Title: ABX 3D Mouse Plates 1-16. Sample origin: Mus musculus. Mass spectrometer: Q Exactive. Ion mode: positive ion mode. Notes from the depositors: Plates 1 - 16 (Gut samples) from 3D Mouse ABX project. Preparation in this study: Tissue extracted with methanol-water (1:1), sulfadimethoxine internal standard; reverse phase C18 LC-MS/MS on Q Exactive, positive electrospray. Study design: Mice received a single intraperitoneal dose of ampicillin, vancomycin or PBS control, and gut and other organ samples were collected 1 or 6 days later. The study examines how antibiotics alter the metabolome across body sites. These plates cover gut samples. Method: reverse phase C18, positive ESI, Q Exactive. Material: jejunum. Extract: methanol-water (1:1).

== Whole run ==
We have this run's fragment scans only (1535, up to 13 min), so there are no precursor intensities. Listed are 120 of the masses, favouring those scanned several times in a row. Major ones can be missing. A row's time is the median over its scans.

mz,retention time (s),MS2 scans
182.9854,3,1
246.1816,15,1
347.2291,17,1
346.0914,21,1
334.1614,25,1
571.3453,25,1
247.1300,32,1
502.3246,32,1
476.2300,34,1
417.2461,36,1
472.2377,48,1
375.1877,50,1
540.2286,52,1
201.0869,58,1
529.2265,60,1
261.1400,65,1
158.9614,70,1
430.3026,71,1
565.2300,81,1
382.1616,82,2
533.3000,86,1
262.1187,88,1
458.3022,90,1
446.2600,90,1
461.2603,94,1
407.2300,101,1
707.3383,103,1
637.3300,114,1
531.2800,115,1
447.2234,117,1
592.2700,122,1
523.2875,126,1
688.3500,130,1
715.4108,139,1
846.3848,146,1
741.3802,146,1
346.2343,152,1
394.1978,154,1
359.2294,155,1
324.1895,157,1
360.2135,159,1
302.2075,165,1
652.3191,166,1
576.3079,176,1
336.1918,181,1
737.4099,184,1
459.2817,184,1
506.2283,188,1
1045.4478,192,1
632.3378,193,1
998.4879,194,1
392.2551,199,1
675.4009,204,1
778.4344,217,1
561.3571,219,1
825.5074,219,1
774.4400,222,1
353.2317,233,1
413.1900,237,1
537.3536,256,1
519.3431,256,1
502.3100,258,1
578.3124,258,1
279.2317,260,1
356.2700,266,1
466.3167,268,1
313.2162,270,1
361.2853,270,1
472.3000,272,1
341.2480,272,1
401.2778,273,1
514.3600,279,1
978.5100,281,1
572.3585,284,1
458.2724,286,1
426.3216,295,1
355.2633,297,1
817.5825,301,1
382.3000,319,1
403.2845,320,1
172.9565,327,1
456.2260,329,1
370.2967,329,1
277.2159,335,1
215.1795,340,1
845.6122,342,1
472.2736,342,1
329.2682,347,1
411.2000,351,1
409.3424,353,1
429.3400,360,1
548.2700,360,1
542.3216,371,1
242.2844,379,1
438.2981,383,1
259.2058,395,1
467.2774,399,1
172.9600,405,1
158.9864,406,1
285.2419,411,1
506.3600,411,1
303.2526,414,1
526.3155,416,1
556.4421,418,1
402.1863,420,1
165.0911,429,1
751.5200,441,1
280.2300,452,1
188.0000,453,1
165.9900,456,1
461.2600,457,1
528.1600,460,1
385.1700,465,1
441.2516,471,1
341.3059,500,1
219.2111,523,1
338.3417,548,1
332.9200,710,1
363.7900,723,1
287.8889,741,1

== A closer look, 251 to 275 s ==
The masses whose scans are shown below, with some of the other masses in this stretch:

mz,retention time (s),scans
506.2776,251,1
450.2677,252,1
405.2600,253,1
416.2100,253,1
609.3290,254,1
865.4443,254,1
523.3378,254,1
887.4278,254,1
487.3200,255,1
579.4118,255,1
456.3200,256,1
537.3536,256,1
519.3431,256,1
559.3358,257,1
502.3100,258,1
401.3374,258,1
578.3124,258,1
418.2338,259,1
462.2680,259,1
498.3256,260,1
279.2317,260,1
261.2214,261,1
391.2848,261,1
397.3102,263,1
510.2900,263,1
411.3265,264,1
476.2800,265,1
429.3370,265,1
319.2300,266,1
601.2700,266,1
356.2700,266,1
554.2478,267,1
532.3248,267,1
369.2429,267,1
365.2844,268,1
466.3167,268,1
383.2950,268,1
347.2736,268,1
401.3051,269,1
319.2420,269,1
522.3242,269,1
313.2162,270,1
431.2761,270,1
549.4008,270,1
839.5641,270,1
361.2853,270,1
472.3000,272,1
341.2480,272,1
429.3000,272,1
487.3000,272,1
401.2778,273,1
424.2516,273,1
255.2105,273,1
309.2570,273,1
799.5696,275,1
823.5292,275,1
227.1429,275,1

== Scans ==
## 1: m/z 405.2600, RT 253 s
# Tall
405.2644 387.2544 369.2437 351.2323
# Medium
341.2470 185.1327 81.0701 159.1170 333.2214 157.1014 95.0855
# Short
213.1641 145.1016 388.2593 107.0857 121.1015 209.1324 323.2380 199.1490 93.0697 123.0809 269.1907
By mass alone: 159.1170 C12H15+, 157.1014 C12H13+, 145.1016 C11H13+, 123.0809 C8H11O+, 121.1015 C9H13+, 107.0857 C8H11+, 95.0855 C7H11+, 93.0697 C7H9+, 81.0701 C6H9+. No confident formula. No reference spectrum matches.

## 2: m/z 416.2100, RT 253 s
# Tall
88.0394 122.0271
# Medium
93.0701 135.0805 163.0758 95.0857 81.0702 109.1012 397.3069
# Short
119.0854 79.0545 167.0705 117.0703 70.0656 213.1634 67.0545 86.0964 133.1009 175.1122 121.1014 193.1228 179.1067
C20H34NO6S+; most likely C20H33NO6S as [M+H]+. No structure assigned. Confidence 0.75.
Peak formulas, by exact mass:
- 213.1634 = C16H21+
- 193.1228 = C12H17O2+
- 179.1067 = C11H15O2+
- 175.1122 = C12H15O+
- 167.0705 = C9H11O3+
- 163.0758 = C10H11O2+
- 135.0805 = C9H11O+
- 133.1009 = C10H13+
- 122.0271 = C3H8NO2S+
- 121.1014 = C9H13+
- 119.0854 = C9H11+
- 117.0703 = C9H9+
- 109.1012 = C8H13+
- 95.0857 = C7H11+
- 93.0701 = C7H9+
- 88.0394 = C3H6NO2+
- 86.0964 = C5H12N+
- 81.0702 = C6H9+
- 79.0545 = C6H7+
- 70.0656 = C4H8N+
- 67.0545 = C5H7+

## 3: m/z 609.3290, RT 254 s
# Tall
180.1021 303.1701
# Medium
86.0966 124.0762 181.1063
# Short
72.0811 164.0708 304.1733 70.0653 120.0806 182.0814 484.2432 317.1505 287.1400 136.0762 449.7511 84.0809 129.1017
Best ion formula, uncertain: C33H45N4O7+. Confidence 0.52.
Peak formulas, by exact mass:
- 303.1701 = C17H23N2O3+
- 180.1021 = C10H14NO2+
- 164.0708 = C9H10NO2+
- 124.0762 = C7H10NO+
- 86.0966 = C5H12N+
- 72.0811 = C4H10N+
- 70.0653 = C4H8N+

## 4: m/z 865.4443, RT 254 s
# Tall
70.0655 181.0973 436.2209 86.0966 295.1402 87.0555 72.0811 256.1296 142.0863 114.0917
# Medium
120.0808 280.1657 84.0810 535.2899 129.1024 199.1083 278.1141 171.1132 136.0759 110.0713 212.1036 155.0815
By mass alone: 171.1132 C8H15N2O2+, 155.0815 C7H11N2O2+, 142.0863 C7H12NO2+, 136.0759 C8H10NO+, 129.1024 C6H13N2O+, 120.0808 C8H10N+, 114.0917 C6H12NO+, 110.0713 C5H8N3+, 87.0555 C3H7N2O+, 86.0966 C5H12N+, 84.0810 C5H10N+, 72.0811 C4H10N+, 70.0655 C4H8N+. Often a marker: 136.0759 (tyrosine immonium), 120.0808 (phenylalanine immonium), 110.0713 (histidine immonium); isomers are possible. No confident formula. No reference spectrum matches.

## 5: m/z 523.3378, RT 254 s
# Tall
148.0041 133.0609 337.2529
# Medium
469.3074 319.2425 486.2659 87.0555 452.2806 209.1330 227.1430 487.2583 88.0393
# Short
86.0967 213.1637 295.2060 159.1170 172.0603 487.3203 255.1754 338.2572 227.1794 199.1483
Likely Asn-CA, CC(CCC(=O)NC(CC(N)=O)C(=O)O)C1CCC2C3C(O)CC4CC(O)CCC4(C)C3CC(O)C12C or a close isomer (C28H46N2O7, [M+H]+). Confidence 0.85.
Peak formulas, by exact mass:
- 469.3074 = C28H41N2O4+ (3 H2O lost)
- 452.2806 = C28H38NO4+
- 255.1754 = C18H23O+
- 227.1794 = C17H23+
- 227.1430 = C16H19O+
- 213.1637 = C16H21+
- 209.1330 = C16H17+
- 199.1483 = C15H19+
- 172.0603 = C7H10NO4+
- 159.1170 = C12H15+
- 133.0609 = C4H9N2O3+
- 88.0393 = C3H6NO2+
- 87.0555 = C3H7N2O+
- 86.0967 = C5H12N+
Possible structures for C28H46N2O7 [M+H]+ (probability):
- Asn-CA, CC(CCC(=O)NC(CC(N)=O)C(=O)O)C1CCC2C3C(O)CC4CC(O)CCC4(C)C3CC(O)C12C: 0.24
- none of these: 0.76

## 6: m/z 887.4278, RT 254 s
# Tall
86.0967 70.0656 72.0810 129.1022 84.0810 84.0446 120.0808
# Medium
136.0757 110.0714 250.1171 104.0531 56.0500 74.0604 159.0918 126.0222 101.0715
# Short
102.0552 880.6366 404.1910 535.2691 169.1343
By mass alone: 169.1343 C9H17N2O+, 159.0918 C10H11N2+, 136.0757 C8H10NO+, 129.1022 C6H13N2O+, 120.0808 C8H10N+, 110.0714 C5H8N3+, 102.0552 C4H8NO2+, 101.0715 C4H9N2O+, 86.0967 C5H12N+, 84.0810 C5H10N+, 84.0446 C4H6NO+, 74.0604 C3H8NO+, 72.0810 C4H10N+, 70.0656 C4H8N+, 56.0500 C3H6N+. Often a marker: 136.0757 (tyrosine immonium), 120.0808 (phenylalanine immonium), 86.0967 (leucine or isoleucine immonium); isomers are possible. No confident formula. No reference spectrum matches.

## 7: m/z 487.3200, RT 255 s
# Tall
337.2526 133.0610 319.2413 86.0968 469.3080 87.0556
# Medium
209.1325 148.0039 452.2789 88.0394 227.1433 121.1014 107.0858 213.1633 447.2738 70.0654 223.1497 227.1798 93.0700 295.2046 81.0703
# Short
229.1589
By mass alone: 121.1014 C9H13+, 107.0858 C8H11+, 93.0700 C7H9+, 88.0394 C3H6NO2+, 87.0556 C3H7N2O+, 86.0968 C5H12N+, 81.0703 C6H9+, 70.0654 C4H8N+. Often a marker: 86.0968 (leucine or isoleucine immonium); isomers are possible. No confident formula. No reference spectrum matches.

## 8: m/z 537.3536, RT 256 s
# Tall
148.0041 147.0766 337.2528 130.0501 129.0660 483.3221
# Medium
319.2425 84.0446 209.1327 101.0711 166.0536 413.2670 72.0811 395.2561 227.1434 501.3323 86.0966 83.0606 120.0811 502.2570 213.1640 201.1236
Likely Gln-CA, CC(CCC(=O)NC(CCC(N)=O)C(=O)O)C1CCC2C3C(O)CC4CC(O)CCC4(C)C3CC(O)C12C or a close isomer (C29H48N2O7, [M+H]+). Confidence 0.85.
Peak formulas, by exact mass:
- 501.3323 = C29H45N2O5+ (2 H2O lost)
- 483.3221 = C29H43N2O4+ (3 H2O lost)
- 395.2561 = C21H35N2O5+
- 227.1434 = C16H19O+
- 213.1640 = C16H21+
- 209.1327 = C16H17+
- 201.1236 = C9H17N2O3+
- 166.0536 = C11H6N2+•
- 147.0766 = C5H11N2O3+
- 130.0501 = C5H8NO3+
- 129.0660 = C5H9N2O2+
- 120.0811 = C8H10N+
- 101.0711 = C4H9N2O+
- 86.0966 = C5H12N+
- 84.0446 = C4H6NO+
- 83.0606 = C4H7N2+
- 72.0811 = C4H10N+
Possible structures for C29H48N2O7 [M+H]+ (probability):
- Gln-CA, CC(CCC(=O)NC(CCC(N)=O)C(=O)O)C1CCC2C3C(O)CC4CC(O)CCC4(C)C3CC(O)C12C: 0.21
- none of these: 0.79

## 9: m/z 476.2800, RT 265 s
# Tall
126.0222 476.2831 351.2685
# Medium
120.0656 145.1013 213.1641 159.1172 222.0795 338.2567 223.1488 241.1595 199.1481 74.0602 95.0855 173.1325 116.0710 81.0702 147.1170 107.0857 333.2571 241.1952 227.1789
By mass alone: 173.1325 C13H17+, 159.1172 C12H15+, 147.1170 C11H15+, 145.1013 C11H13+, 120.0656 C4H10NO3+, 116.0710 C5H10NO2+, 107.0857 C8H11+, 95.0855 C7H11+, 81.0702 C6H9+, 74.0602 C3H8NO+. Candidate ion formulas, none certain: C22H42N3O6S+, score 0.09. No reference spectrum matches.

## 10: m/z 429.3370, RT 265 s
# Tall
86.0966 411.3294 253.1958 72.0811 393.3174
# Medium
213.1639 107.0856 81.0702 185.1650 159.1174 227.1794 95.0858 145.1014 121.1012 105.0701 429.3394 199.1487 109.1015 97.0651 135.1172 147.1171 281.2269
Mass differences fit 2 H2O to 393.3174. By mass alone: 159.1174 C12H15+, 147.1171 C11H15+, 145.1014 C11H13+, 135.1172 C10H15+, 121.1012 C9H13+, 109.1015 C8H13+, 107.0856 C8H11+, 105.0701 C8H9+, 97.0651 C6H9O+, 95.0858 C7H11+, 86.0966 C5H12N+, 81.0702 C6H9+, 72.0811 C4H10N+. Often a marker: 86.0966 (leucine or isoleucine immonium); isomers are possible. No confident formula. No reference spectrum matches.

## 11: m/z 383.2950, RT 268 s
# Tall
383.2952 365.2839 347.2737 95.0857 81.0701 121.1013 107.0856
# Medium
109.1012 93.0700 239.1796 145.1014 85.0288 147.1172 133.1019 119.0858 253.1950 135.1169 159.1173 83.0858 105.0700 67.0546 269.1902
Mass differences fit H2O to 365.2839, 2 H2O to 347.2737. By mass alone: 159.1173 C12H15+, 147.1172 C11H15+, 145.1014 C11H13+, 135.1169 C10H15+, 133.1019 C10H13+, 121.1013 C9H13+, 119.0858 C9H11+, 109.1012 C8H13+, 107.0856 C8H11+, 105.0700 C8H9+, 95.0857 C7H11+, 93.0700 C7H9+, 85.0288 C4H5O2+, 83.0858 C6H11+, 81.0701 C6H9+, 67.0546 C5H7+. No confident formula. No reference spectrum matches.

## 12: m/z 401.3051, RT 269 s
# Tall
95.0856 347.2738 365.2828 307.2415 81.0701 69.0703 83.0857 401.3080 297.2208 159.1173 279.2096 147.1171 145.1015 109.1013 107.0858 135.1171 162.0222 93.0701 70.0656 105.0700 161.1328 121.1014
Mass differences fit 3 H2O to 347.2738. By mass alone: 161.1328 C12H17+, 159.1173 C12H15+, 147.1171 C11H15+, 145.1015 C11H13+, 135.1171 C10H15+, 121.1014 C9H13+, 109.1013 C8H13+, 107.0858 C8H11+, 105.0700 C8H9+, 95.0856 C7H11+, 93.0701 C7H9+, 83.0857 C6H11+, 81.0701 C6H9+, 70.0656 C4H8N+, 69.0703 C5H9+. Often a marker: 70.0656 (proline immonium); isomers are possible. No confident formula. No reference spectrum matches.

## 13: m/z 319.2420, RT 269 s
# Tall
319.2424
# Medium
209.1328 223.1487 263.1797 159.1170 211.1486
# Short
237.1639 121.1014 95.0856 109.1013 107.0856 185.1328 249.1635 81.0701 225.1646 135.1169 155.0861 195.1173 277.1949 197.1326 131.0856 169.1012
Best ion formula, uncertain: C24H31+. A better scan would help confirm this. Confidence 0.74.
Peak formulas, by exact mass:
- 319.2424 = C24H31+ precursor
- 277.1949 = C21H25+ (C3H6 lost)
- 263.1797 = C20H23+ (C4H8 lost)
- 249.1635 = C19H21+ (C5H10 lost)
- 237.1639 = C18H21+ (C6H10 lost)
- 225.1646 = C17H21+ (C7H10 lost)
- 223.1487 = C17H19+ (C7H12 lost)
- 211.1486 = C16H19+
- 209.1328 = C16H17+
- 197.1326 = C15H17+
- 195.1173 = C15H15+
- 185.1328 = C14H17+
- 169.1012 = C13H13+
- 159.1170 = C12H15+
- 155.0861 = C12H11+
- 135.1169 = C10H15+
- 131.0856 = C10H11+
- 121.1014 = C9H13+
- 109.1013 = C8H13+
- 107.0856 = C8H11+
- 95.0856 = C7H11+
- 81.0701 = C6H9+

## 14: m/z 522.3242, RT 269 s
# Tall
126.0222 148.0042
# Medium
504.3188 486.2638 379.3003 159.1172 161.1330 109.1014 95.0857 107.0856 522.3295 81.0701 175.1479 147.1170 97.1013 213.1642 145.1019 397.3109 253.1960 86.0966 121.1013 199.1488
The ion is C29H48NO5S+. A better scan would help confirm this. Confidence 0.92.
Peak formulas, by exact mass:
- 522.3295 = C29H48NO5S+ precursor
- 397.3109 = C27H41O2+
- 379.3003 = C27H39O+
- 253.1960 = C19H25+
- 213.1642 = C16H21+
- 199.1488 = C15H19+
- 175.1479 = C13H19+
- 161.1330 = C12H17+
- 159.1172 = C12H15+
- 147.1170 = C11H15+
- 145.1019 = C11H13+
- 126.0222 = C2H8NO3S+
- 121.1013 = C9H13+
- 109.1014 = C8H13+
- 107.0856 = C8H11+
- 97.1013 = C7H13+
- 95.0857 = C7H11+
- 86.0966 = C5H12N+
- 81.0701 = C6H9+

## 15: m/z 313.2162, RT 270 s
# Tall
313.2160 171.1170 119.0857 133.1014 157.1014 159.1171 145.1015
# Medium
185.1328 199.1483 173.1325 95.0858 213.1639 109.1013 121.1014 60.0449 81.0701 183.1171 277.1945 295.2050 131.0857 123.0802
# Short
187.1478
Best ion formula, uncertain: C21H29O2+. Confidence 0.81.
Peak formulas, by exact mass:
- 313.2160 = C21H29O2+ precursor
- 295.2050 = C21H27O+ (H2O lost)
- 277.1945 = C21H25+ (2 H2O lost)
- 213.1639 = C16H21+
- 199.1483 = C15H19+
- 187.1478 = C14H19+
- 185.1328 = C14H17+
- 183.1171 = C14H15+
- 173.1325 = C13H17+
- 171.1170 = C13H15+
- 159.1171 = C12H15+
- 157.1014 = C12H13+
- 145.1015 = C11H13+
- 133.1014 = C10H13+
- 131.0857 = C10H11+
- 123.0802 = C8H11O+
- 121.1014 = C9H13+
- 119.0857 = C9H11+
- 109.1013 = C8H13+
- 95.0858 = C7H11+
- 81.0701 = C6H9+

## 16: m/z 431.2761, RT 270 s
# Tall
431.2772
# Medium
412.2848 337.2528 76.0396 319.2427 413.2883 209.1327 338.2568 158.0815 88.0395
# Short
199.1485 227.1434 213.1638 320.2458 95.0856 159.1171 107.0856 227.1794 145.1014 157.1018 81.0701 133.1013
Best ion formula, uncertain: C24H40NaO5+. Confidence 0.75.
Peak formulas, by exact mass:
- 431.2772 = C24H40NaO5+ precursor
- 337.2528 = C24H33O+
- 227.1794 = C17H23+
- 227.1434 = C16H19O+
- 213.1638 = C16H21+
- 209.1327 = C16H17+
- 199.1485 = C15H19+
- 159.1171 = C12H15+
- 157.1018 = C12H13+
- 145.1014 = C11H13+
- 133.1013 = C10H13+
- 107.0856 = C8H11+
- 95.0856 = C7H11+
- 81.0701 = C6H9+

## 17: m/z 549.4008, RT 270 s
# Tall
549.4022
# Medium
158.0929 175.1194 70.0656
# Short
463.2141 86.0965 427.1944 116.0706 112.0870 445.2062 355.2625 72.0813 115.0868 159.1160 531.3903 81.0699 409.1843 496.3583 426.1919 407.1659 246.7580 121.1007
Likely Arg-DCA, CC(CCC(=O)NC(CCCNC(=N)N)C(=O)O)C1CCC2C3CCC4CC(O)CCC4(C)C3CC(O)C12C or a close isomer (C30H52N4O5, [M+H]+). Confidence 0.74.
Peak formulas, by exact mass:
- 549.4022 = C30H53N4O5+ precursor
- 531.3903 = C30H51N4O4+ (H2O lost)
- 175.1194 = C6H15N4O2+
- 158.0929 = C6H12N3O2+
- 121.1007 = C9H13+
- 116.0706 = C5H10NO2+
- 115.0868 = C5H11N2O+
- 112.0870 = C5H10N3+
- 86.0965 = C5H12N+
- 81.0699 = C6H9+
- 72.0813 = C4H10N+
- 70.0656 = C4H8N+

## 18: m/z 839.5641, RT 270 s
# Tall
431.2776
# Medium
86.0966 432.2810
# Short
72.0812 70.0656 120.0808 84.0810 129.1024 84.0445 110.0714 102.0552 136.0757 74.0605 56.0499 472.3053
By mass alone: 120.0808 C8H10N+, 86.0966 C5H12N+, 84.0810 C5H10N+, 72.0812 C4H10N+, 70.0656 C4H8N+. No confident formula. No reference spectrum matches.

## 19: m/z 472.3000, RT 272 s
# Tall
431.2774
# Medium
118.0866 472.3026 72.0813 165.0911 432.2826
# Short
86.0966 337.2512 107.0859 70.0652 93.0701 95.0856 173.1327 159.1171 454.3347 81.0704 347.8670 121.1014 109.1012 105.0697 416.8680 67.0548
By mass alone: 118.0866 C5H12NO2+, 86.0966 C5H12N+, 72.0813 C4H10N+. No confident formula. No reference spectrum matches.

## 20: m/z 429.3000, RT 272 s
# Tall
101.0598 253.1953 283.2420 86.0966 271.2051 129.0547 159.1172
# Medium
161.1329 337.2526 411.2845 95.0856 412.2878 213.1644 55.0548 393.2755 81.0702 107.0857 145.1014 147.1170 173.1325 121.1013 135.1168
Mass differences fit C6H10O4 to 283.2420. By mass alone: 173.1325 C13H17+, 161.1329 C12H17+, 159.1172 C12H15+, 147.1170 C11H15+, 145.1014 C11H13+, 135.1168 C10H15+, 129.0547 C6H9O3+, 121.1013 C9H13+, 107.0857 C8H11+, 101.0598 C5H9O2+, 95.0856 C7H11+, 86.0966 C5H12N+, 81.0702 C6H9+, 55.0548 C4H7+. Often a marker: 86.0966 (leucine or isoleucine immonium); isomers are possible. No confident formula. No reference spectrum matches.

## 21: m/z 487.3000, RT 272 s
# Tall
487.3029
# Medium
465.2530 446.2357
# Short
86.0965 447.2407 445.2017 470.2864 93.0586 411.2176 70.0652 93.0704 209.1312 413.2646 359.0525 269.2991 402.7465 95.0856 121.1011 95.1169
By mass alone: 121.1011 C9H13+, 95.0856 C7H11+, 93.0704 C7H9+, 86.0965 C5H12N+, 70.0652 C4H8N+. Often a marker: 86.0965 (leucine or isoleucine immonium); isomers are possible. No confident formula. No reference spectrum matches.

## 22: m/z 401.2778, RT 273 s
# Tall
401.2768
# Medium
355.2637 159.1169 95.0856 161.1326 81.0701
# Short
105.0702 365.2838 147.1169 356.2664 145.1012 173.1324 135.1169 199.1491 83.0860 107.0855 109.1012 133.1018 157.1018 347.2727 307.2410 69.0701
C19H37N4O5+; most likely C19H36N4O5 as [M+H]+. No structure assigned. A better scan would help confirm this. Confidence 0.85.
Peak formulas, by exact mass:
- 401.2768 = C19H37N4O5+ precursor
- 199.1491 = C15H19+
- 173.1324 = C13H17+
- 161.1326 = C12H17+
- 159.1169 = C12H15+
- 157.1018 = C12H13+
- 147.1169 = C11H15+
- 145.1012 = C11H13+
- 135.1169 = C10H15+
- 133.1018 = C10H13+
- 109.1012 = C8H13+
- 107.0855 = C8H11+
- 105.0702 = C8H9+
- 95.0856 = C7H11+
- 83.0860 = C6H11+
- 81.0701 = C6H9+
- 69.0701 = C5H9+

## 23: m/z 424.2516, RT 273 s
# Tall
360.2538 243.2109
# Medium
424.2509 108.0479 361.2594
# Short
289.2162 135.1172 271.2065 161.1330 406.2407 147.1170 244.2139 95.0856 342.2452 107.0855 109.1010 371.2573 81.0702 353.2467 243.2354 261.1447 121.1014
C23H38NO4S+; most likely C23H37NO4S as [M+H]+. No structure assigned. Confidence 0.74.
Peak formulas, by exact mass:
- 424.2509 = C23H38NO4S+ precursor
- 406.2407 = C23H36NO3S+ (H2O lost)
- 360.2538 = C22H34NO3+ (CH4OS lost)
- 289.2162 = C19H29O2+
- 271.2065 = C19H27O+
- 243.2109 = C18H27+
- 161.1330 = C12H17+
- 147.1170 = C11H15+
- 135.1172 = C10H15+
- 108.0479 = C3H10NOS+

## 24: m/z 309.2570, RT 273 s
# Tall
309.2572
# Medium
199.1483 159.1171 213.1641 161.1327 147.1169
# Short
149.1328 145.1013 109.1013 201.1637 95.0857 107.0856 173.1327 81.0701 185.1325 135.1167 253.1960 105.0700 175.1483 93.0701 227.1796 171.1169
Best ion formula, uncertain: C23H33+. A better scan would help confirm this. Confidence 0.57.
Peak formulas, by exact mass:
- 309.2572 = C23H33+ precursor
- 253.1960 = C19H25+ (C4H8 lost)
- 227.1796 = C17H23+ (C6H10 lost)
- 213.1641 = C16H21+ (C7H12 lost)
- 201.1637 = C15H21+
- 199.1483 = C15H19+
- 185.1325 = C14H17+
- 175.1483 = C13H19+
- 173.1327 = C13H17+
- 171.1169 = C13H15+
- 161.1327 = C12H17+
- 159.1171 = C12H15+
- 149.1328 = C11H17+
- 147.1169 = C11H15+
- 145.1013 = C11H13+
- 135.1167 = C10H15+
- 109.1013 = C8H13+
- 107.0856 = C8H11+
- 105.0700 = C8H9+
- 95.0857 = C7H11+
- 93.0701 = C7H9+
- 81.0701 = C6H9+

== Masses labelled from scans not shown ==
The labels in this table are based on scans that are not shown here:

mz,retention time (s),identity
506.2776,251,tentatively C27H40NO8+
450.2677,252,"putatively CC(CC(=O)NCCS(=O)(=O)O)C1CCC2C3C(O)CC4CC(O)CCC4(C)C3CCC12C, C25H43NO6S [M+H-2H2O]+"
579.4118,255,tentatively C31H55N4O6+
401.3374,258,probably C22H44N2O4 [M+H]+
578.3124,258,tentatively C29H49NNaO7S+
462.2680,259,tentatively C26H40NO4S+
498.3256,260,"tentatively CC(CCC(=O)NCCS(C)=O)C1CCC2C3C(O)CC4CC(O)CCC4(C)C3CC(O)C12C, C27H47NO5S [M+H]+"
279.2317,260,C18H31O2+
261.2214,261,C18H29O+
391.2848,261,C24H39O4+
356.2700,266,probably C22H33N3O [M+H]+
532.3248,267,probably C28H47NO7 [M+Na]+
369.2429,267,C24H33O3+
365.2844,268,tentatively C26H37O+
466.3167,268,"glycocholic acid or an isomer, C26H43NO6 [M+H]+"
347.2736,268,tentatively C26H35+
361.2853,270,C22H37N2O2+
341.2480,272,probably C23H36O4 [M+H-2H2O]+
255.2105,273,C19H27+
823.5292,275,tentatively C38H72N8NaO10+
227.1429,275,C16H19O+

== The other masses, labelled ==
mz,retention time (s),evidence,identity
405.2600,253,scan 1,unlabelled
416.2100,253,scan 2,probably C20H33NO6S [M+H]+
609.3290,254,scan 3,tentatively C33H45N4O7+
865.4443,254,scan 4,unlabelled
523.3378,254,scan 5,"likely Asn-CA or an isomer, C28H46N2O7 [M+H]+"
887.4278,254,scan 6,unlabelled
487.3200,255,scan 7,unlabelled
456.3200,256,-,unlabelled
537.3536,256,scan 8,"likely Gln-CA or an isomer, C29H48N2O7 [M+H]+"
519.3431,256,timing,probably [M+H-H2O]+ of the molecule that gives 537.3536 (likely Gln-CA or an isomer)
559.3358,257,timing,probably [M+Na]+ of the molecule that gives 537.3536 (likely Gln-CA or an isomer)
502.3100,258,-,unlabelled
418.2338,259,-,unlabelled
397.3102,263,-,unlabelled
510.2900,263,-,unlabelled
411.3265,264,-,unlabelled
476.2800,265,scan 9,unlabelled
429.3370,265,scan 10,unlabelled
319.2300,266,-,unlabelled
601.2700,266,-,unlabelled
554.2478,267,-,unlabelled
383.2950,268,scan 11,unlabelled
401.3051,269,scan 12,unlabelled
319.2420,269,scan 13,tentatively C24H31+
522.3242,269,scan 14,probably C29H48NO5S+
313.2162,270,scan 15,tentatively C21H29O2+
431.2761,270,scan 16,tentatively C24H40NaO5+
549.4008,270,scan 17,"likely Arg-DCA or an isomer, C30H52N4O5 [M+H]+"
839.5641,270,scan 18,unlabelled
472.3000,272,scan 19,unlabelled
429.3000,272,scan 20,unlabelled
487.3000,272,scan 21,unlabelled
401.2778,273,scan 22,probably C19H36N4O5 [M+H]+
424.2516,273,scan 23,probably C23H37NO4S [M+H]+
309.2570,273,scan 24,tentatively C23H33+
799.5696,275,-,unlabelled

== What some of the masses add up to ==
- At 256 s, 3 masses probably come from one molecule, likely Gln-CA or an isomer (C29H48N2O7): 537.3536 [M+H]+, 559.3358 [M+Na]+ and 519.3431 [M+H-H2O]+.